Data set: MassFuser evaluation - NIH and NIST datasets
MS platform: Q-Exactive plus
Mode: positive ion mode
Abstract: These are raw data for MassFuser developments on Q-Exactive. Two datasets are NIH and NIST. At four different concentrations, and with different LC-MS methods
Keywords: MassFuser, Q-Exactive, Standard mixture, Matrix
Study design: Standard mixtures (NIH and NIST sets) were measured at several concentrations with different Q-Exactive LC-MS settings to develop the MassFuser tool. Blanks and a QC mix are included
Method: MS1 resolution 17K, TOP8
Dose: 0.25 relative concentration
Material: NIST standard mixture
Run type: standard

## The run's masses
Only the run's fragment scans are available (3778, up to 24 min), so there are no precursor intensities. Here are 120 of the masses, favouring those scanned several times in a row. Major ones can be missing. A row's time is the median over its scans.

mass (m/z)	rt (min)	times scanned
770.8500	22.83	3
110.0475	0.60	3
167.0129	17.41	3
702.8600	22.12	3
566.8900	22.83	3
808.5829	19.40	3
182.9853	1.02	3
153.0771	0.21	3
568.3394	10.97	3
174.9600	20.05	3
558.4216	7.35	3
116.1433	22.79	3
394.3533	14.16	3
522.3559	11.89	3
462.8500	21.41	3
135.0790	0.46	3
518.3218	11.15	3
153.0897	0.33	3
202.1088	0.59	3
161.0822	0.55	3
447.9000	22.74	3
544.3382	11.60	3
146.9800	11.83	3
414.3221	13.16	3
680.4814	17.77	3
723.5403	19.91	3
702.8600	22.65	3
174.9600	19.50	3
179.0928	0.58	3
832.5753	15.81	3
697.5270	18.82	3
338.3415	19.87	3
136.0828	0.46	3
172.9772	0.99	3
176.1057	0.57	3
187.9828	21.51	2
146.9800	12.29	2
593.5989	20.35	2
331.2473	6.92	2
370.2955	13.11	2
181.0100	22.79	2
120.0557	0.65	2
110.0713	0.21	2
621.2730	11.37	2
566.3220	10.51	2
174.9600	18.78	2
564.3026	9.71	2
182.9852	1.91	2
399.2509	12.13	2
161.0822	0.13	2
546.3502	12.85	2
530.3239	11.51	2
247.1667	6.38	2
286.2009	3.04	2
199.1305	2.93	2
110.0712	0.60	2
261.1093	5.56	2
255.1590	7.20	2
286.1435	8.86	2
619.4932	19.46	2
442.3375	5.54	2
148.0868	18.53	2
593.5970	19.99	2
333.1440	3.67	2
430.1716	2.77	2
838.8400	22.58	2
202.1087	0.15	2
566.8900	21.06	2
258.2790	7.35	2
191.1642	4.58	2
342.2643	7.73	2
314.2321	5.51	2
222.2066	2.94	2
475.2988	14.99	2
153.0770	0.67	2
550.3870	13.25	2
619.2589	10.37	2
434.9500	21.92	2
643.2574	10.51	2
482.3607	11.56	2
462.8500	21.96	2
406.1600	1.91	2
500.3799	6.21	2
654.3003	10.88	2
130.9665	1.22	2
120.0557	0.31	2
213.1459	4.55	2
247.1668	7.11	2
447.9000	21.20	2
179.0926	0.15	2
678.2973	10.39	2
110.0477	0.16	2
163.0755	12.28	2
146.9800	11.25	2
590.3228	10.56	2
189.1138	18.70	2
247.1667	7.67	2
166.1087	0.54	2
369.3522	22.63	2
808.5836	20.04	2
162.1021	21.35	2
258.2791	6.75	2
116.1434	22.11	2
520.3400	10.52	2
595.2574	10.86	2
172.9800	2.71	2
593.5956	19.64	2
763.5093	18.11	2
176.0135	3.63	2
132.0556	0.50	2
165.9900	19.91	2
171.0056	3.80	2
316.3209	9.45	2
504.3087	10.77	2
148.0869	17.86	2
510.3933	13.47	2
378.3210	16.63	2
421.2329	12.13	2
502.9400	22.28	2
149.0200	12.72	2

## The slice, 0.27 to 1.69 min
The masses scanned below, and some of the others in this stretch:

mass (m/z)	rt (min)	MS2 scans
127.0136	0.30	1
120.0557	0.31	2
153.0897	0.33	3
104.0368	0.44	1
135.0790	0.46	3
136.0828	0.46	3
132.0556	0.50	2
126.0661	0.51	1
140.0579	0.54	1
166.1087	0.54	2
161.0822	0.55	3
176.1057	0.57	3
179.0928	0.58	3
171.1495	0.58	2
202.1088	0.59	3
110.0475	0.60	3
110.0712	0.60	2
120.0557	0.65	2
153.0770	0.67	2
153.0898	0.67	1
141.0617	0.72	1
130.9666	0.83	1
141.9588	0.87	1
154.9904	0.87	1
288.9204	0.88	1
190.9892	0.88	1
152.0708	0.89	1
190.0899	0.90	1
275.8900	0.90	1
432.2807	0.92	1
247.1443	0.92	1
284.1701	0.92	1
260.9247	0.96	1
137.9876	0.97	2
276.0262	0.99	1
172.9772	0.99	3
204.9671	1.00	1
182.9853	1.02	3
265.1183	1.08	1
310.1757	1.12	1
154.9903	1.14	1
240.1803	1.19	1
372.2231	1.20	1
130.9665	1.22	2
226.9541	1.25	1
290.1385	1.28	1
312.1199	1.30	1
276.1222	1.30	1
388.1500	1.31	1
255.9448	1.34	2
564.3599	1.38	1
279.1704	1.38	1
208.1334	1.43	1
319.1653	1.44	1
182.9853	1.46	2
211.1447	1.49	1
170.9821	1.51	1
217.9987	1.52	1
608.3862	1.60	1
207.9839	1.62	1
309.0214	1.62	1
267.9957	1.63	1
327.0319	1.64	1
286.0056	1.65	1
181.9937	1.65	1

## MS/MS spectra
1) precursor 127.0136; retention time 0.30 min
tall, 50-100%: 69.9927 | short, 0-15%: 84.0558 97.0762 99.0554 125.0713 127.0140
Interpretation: Formula candidates: C4H3N2O3+, score 0.45.

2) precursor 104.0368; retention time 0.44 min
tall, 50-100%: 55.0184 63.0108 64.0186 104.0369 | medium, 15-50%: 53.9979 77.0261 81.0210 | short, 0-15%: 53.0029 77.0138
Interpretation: Mass differences fit HCN to 77.0261.

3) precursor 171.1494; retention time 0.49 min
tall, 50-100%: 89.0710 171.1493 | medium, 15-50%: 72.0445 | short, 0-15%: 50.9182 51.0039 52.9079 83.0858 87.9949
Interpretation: Ion C9H19N2O+, likely [M+H]+ of C9H18N2O; structure open. (p = 0.89).
Ranked candidates for C9H18N2O [M+H]+: 14% 3-Cyclohexyl-1,1-dimethylurea, CN(C)C(=O)NC1CCCCC1; 86% something else

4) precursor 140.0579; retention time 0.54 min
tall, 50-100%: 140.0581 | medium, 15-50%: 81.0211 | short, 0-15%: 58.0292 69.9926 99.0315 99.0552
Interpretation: Unassigned.

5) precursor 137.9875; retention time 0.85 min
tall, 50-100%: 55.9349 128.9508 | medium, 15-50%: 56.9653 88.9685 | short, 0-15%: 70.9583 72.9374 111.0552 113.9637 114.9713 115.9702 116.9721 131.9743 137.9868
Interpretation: Reads as inorganic or metal-containing ion. (p = 0.80)

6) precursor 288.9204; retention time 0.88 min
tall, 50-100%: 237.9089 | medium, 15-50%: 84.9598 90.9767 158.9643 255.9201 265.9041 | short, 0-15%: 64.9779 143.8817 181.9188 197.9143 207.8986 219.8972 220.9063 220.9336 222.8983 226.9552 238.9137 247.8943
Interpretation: Reads as inorganic or metal-containing ion. This scan alone may not settle the call. (p = 0.71)

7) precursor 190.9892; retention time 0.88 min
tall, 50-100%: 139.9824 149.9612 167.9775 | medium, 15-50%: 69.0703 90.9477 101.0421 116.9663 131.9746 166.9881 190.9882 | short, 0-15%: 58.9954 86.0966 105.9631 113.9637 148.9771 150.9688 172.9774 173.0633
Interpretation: Reads as inorganic or metal-containing ion. (p = 0.80)

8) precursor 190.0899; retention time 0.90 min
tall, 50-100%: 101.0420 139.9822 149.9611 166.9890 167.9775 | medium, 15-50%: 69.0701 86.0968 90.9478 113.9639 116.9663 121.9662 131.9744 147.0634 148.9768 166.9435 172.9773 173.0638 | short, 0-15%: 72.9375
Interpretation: Ion formula probably C8H16NO2S+. Much of the strong signal is not assigned to this ion.

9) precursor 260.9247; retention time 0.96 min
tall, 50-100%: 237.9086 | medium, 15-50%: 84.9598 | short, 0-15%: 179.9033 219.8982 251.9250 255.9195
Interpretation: Reads as inorganic or metal-containing ion. (p = 0.80)

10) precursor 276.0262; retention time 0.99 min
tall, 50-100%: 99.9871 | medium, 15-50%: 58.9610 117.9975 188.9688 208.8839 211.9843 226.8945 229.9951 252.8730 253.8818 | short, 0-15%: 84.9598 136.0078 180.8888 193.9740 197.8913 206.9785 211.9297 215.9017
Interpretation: Reads as inorganic or metal-containing ion. (p = 0.80)

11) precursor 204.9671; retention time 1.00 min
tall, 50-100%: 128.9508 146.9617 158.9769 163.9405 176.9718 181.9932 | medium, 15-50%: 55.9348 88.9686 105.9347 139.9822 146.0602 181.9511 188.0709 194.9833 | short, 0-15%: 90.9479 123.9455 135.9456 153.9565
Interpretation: Reads as inorganic or metal-containing ion. (p = 0.80)

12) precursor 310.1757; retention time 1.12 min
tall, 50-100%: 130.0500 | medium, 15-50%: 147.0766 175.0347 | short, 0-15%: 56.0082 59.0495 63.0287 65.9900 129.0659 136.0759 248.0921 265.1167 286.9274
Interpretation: Ion C15H24N3O4+, likely [M+NH4]+ of C15H20N2O4; structure open. (p = 0.77). Likely class: Carboxylic acids and derivatives.
Ranked candidates for C15H20N2O4 [M+NH4]+: 14% Phenyl-butyryl-glutamine, NC(=O)CCC(NC(=O)CCCc1ccccc1)C(=O)O; 86% something else

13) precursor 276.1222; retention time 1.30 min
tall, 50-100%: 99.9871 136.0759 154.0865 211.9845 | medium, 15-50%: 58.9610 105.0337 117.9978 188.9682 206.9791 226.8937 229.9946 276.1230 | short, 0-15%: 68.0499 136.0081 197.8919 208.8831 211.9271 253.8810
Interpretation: Assigned product ions: 154.0865 C8H12NO2+, 136.0759 C8H10NO+. [M+H]+ of C15H17NO4; best candidate, uncertain: 3-benzoyloxy-8-azabicyclo[3.2.1]octane-2-carboxylic acid, O=C(OC1CC2CCC(N2)C1C(=O)O)c1ccccc1. Much of the strong signal is not assigned to this ion.

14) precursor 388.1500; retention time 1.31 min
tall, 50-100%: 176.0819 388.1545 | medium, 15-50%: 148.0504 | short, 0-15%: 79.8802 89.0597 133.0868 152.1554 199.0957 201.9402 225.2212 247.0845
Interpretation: Formula candidates: C19H22N3O6+, score 0.74. Top candidate: [M+H]+ of C19H21N3O6.

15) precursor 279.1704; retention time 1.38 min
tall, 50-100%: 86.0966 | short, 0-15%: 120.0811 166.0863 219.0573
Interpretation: Peaks explained: 166.0863 C9H12NO2+, 120.0811 C8H10N+, 86.0966 C5H12N+. Tentatively H-Leu-Phe-OH, CC(C)CC(N)C(=O)NC(Cc1ccccc1)C(=O)O or a related isomer (C15H22N2O3, [M+H]+). (p = 0.51) Likely class: Carboxylic acids and derivatives.

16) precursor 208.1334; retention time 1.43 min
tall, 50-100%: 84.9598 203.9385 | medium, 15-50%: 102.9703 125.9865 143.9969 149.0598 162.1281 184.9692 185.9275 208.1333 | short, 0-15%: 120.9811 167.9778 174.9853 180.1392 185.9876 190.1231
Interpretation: Assigned ions: 190.1231 C12H16NO+, 180.1392 C11H18NO+, 162.1281 C11H16N+, 149.0598 C9H9O2+. Ion formula probably C12H18NO2+. Much of the strong signal is not assigned to this ion.

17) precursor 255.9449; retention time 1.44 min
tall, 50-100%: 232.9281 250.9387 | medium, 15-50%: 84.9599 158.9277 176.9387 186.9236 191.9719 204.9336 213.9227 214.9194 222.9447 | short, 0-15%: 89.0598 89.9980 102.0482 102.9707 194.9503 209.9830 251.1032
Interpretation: Reads as inorganic or metal-containing ion. (p = 0.80)

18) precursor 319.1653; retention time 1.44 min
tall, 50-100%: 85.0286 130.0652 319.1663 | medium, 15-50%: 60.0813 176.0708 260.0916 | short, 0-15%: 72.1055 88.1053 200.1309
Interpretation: [M+H]+ of C17H22N2O4; best candidate, uncertain: C[N+](C)(C)CC(CC(=O)[O-])OC(=O)Cc1c[nH]c2ccccc12. (p = 0.61). Likely class: Indoles and derivatives.
Ranked candidates for C17H22N2O4 [M+H]+: 61% C[N+](C)(C)CC(CC(=O)[O-])OC(=O)Cc1c[nH]c2ccccc12; 39% something else

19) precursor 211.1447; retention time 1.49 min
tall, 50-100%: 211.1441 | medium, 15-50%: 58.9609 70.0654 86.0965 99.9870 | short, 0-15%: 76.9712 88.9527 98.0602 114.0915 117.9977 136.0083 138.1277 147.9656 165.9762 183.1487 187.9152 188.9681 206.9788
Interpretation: Ion C11H19N2O2+, likely [M+H]+ of C11H18N2O2; structure open. (p = 0.89). Likely class: Carboxylic acids and derivatives.
Ranked candidates for C11H18N2O2 [M+H]+: 26% Cyclo(proline-leucine), CC(C)CC1NC(=O)C2CCCN2C1=O; 74% something else

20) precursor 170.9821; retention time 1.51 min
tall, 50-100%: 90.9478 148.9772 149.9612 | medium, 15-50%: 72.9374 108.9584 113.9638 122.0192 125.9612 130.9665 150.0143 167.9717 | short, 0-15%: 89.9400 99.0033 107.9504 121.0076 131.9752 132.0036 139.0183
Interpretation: Reads as inorganic or metal-containing ion. (p = 0.80)

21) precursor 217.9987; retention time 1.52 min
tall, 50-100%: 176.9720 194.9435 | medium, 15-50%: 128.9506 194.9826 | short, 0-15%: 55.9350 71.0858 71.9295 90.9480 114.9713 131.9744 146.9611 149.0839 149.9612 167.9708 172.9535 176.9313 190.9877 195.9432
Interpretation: Reads as inorganic or metal-containing ion. (p = 0.80)

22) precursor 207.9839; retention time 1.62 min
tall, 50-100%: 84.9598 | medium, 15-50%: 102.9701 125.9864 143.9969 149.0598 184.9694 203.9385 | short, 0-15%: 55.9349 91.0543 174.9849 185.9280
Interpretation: Reads as inorganic or metal-containing ion. (p = 0.80)

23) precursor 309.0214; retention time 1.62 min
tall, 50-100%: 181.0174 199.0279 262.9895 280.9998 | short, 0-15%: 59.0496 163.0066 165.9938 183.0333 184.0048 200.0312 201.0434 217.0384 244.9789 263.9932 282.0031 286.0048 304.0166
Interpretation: Likely calcium adduct ion: CaC11H13N2O4S+. (p = 0.67)

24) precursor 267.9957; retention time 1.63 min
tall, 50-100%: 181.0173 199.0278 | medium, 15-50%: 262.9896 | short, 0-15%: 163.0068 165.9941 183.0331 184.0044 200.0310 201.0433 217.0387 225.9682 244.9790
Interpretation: Reads as metal adduct ion. (p = 0.72)

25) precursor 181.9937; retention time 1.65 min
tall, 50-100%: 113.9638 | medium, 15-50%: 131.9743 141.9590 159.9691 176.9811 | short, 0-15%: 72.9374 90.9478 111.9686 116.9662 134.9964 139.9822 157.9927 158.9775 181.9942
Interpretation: Reads as inorganic or metal-containing ion. (p = 0.80)

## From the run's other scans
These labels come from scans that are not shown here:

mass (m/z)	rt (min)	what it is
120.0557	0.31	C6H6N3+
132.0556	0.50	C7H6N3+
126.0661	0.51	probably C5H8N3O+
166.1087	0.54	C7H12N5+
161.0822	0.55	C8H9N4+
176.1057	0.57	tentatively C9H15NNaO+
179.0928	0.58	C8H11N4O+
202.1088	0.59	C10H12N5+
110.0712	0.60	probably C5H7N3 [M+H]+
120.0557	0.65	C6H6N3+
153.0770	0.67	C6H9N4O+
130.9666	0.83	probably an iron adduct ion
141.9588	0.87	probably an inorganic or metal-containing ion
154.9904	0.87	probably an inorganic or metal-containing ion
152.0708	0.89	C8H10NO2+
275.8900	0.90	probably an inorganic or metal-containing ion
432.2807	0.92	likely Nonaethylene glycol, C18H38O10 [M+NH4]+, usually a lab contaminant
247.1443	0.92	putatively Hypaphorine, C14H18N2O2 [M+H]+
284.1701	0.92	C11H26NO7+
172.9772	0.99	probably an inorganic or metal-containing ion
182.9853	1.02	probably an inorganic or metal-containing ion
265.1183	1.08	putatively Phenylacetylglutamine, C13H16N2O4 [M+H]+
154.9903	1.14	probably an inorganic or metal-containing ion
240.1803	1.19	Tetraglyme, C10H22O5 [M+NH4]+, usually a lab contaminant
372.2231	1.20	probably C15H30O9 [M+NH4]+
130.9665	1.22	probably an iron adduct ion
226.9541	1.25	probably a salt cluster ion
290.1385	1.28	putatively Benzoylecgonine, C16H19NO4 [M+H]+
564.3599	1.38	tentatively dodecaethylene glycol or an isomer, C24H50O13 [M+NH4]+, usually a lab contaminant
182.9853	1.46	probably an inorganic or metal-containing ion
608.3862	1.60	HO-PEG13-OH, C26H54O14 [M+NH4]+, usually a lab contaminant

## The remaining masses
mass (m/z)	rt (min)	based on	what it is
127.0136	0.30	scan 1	unlabelled
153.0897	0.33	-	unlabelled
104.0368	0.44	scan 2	unlabelled
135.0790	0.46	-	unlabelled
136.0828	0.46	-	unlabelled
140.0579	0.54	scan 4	unlabelled
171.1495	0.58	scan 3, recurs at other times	probably C9H18N2O [M+H]+ (perhaps background, or a peak's tail)
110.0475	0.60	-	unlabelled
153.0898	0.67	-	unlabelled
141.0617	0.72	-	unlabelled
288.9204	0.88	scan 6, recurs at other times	probably an inorganic or metal-containing ion (perhaps background, or a peak's tail)
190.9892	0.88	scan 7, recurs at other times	probably an inorganic or metal-containing ion (perhaps background, or a peak's tail)
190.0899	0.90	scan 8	tentatively C8H16NO2S+ (the spectrum may be mixed)
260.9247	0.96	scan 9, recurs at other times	probably an inorganic or metal-containing ion (perhaps background, or a peak's tail)
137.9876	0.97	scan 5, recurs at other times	probably an inorganic or metal-containing ion (perhaps background, or a peak's tail)
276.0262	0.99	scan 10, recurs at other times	probably an inorganic or metal-containing ion (perhaps background, or a peak's tail)
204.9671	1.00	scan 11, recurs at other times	probably an inorganic or metal-containing ion (perhaps background, or a peak's tail)
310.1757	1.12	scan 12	probably C15H20N2O4 [M+NH4]+
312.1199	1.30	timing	probably [M+Na]+ of the molecule that gives 290.1385 (putatively Benzoylecgonine)
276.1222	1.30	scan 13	tentatively 3-benzoyloxy-8-azabicyclo[3.2.1]octane-2-carboxylic acid, C15H17NO4 [M+H]+ (the spectrum may be mixed)
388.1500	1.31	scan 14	unlabelled
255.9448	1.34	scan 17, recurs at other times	probably an inorganic or metal-containing ion (perhaps background, or a peak's tail)
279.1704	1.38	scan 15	tentatively H-Leu-Phe-OH or an isomer, C15H22N2O3 [M+H]+
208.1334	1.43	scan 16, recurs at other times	tentatively C12H18NO2+ (the spectrum may be mixed) (perhaps background, or a peak's tail)
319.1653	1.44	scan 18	tentatively C[N+](C)(C)CC(CC(=O)[O-])OC(=O)Cc1c[nH]c2ccccc12, C17H22N2O4 [M+H]+
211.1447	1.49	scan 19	probably C11H18N2O2 [M+H]+
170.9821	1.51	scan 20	probably an inorganic or metal-containing ion
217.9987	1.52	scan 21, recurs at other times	probably an inorganic or metal-containing ion (perhaps background, or a peak's tail)
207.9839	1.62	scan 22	probably an inorganic or metal-containing ion
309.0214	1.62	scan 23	probably a calcium adduct ion
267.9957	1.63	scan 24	probably a metal adduct ion
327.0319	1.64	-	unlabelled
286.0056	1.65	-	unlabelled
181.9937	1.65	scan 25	probably an inorganic or metal-containing ion

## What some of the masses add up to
- At 1.28 min, 2 masses probably come from one molecule, putatively Benzoylecgonine (C16H19NO4): 290.1385 [M+H]+ and 312.1199 [M+Na]+.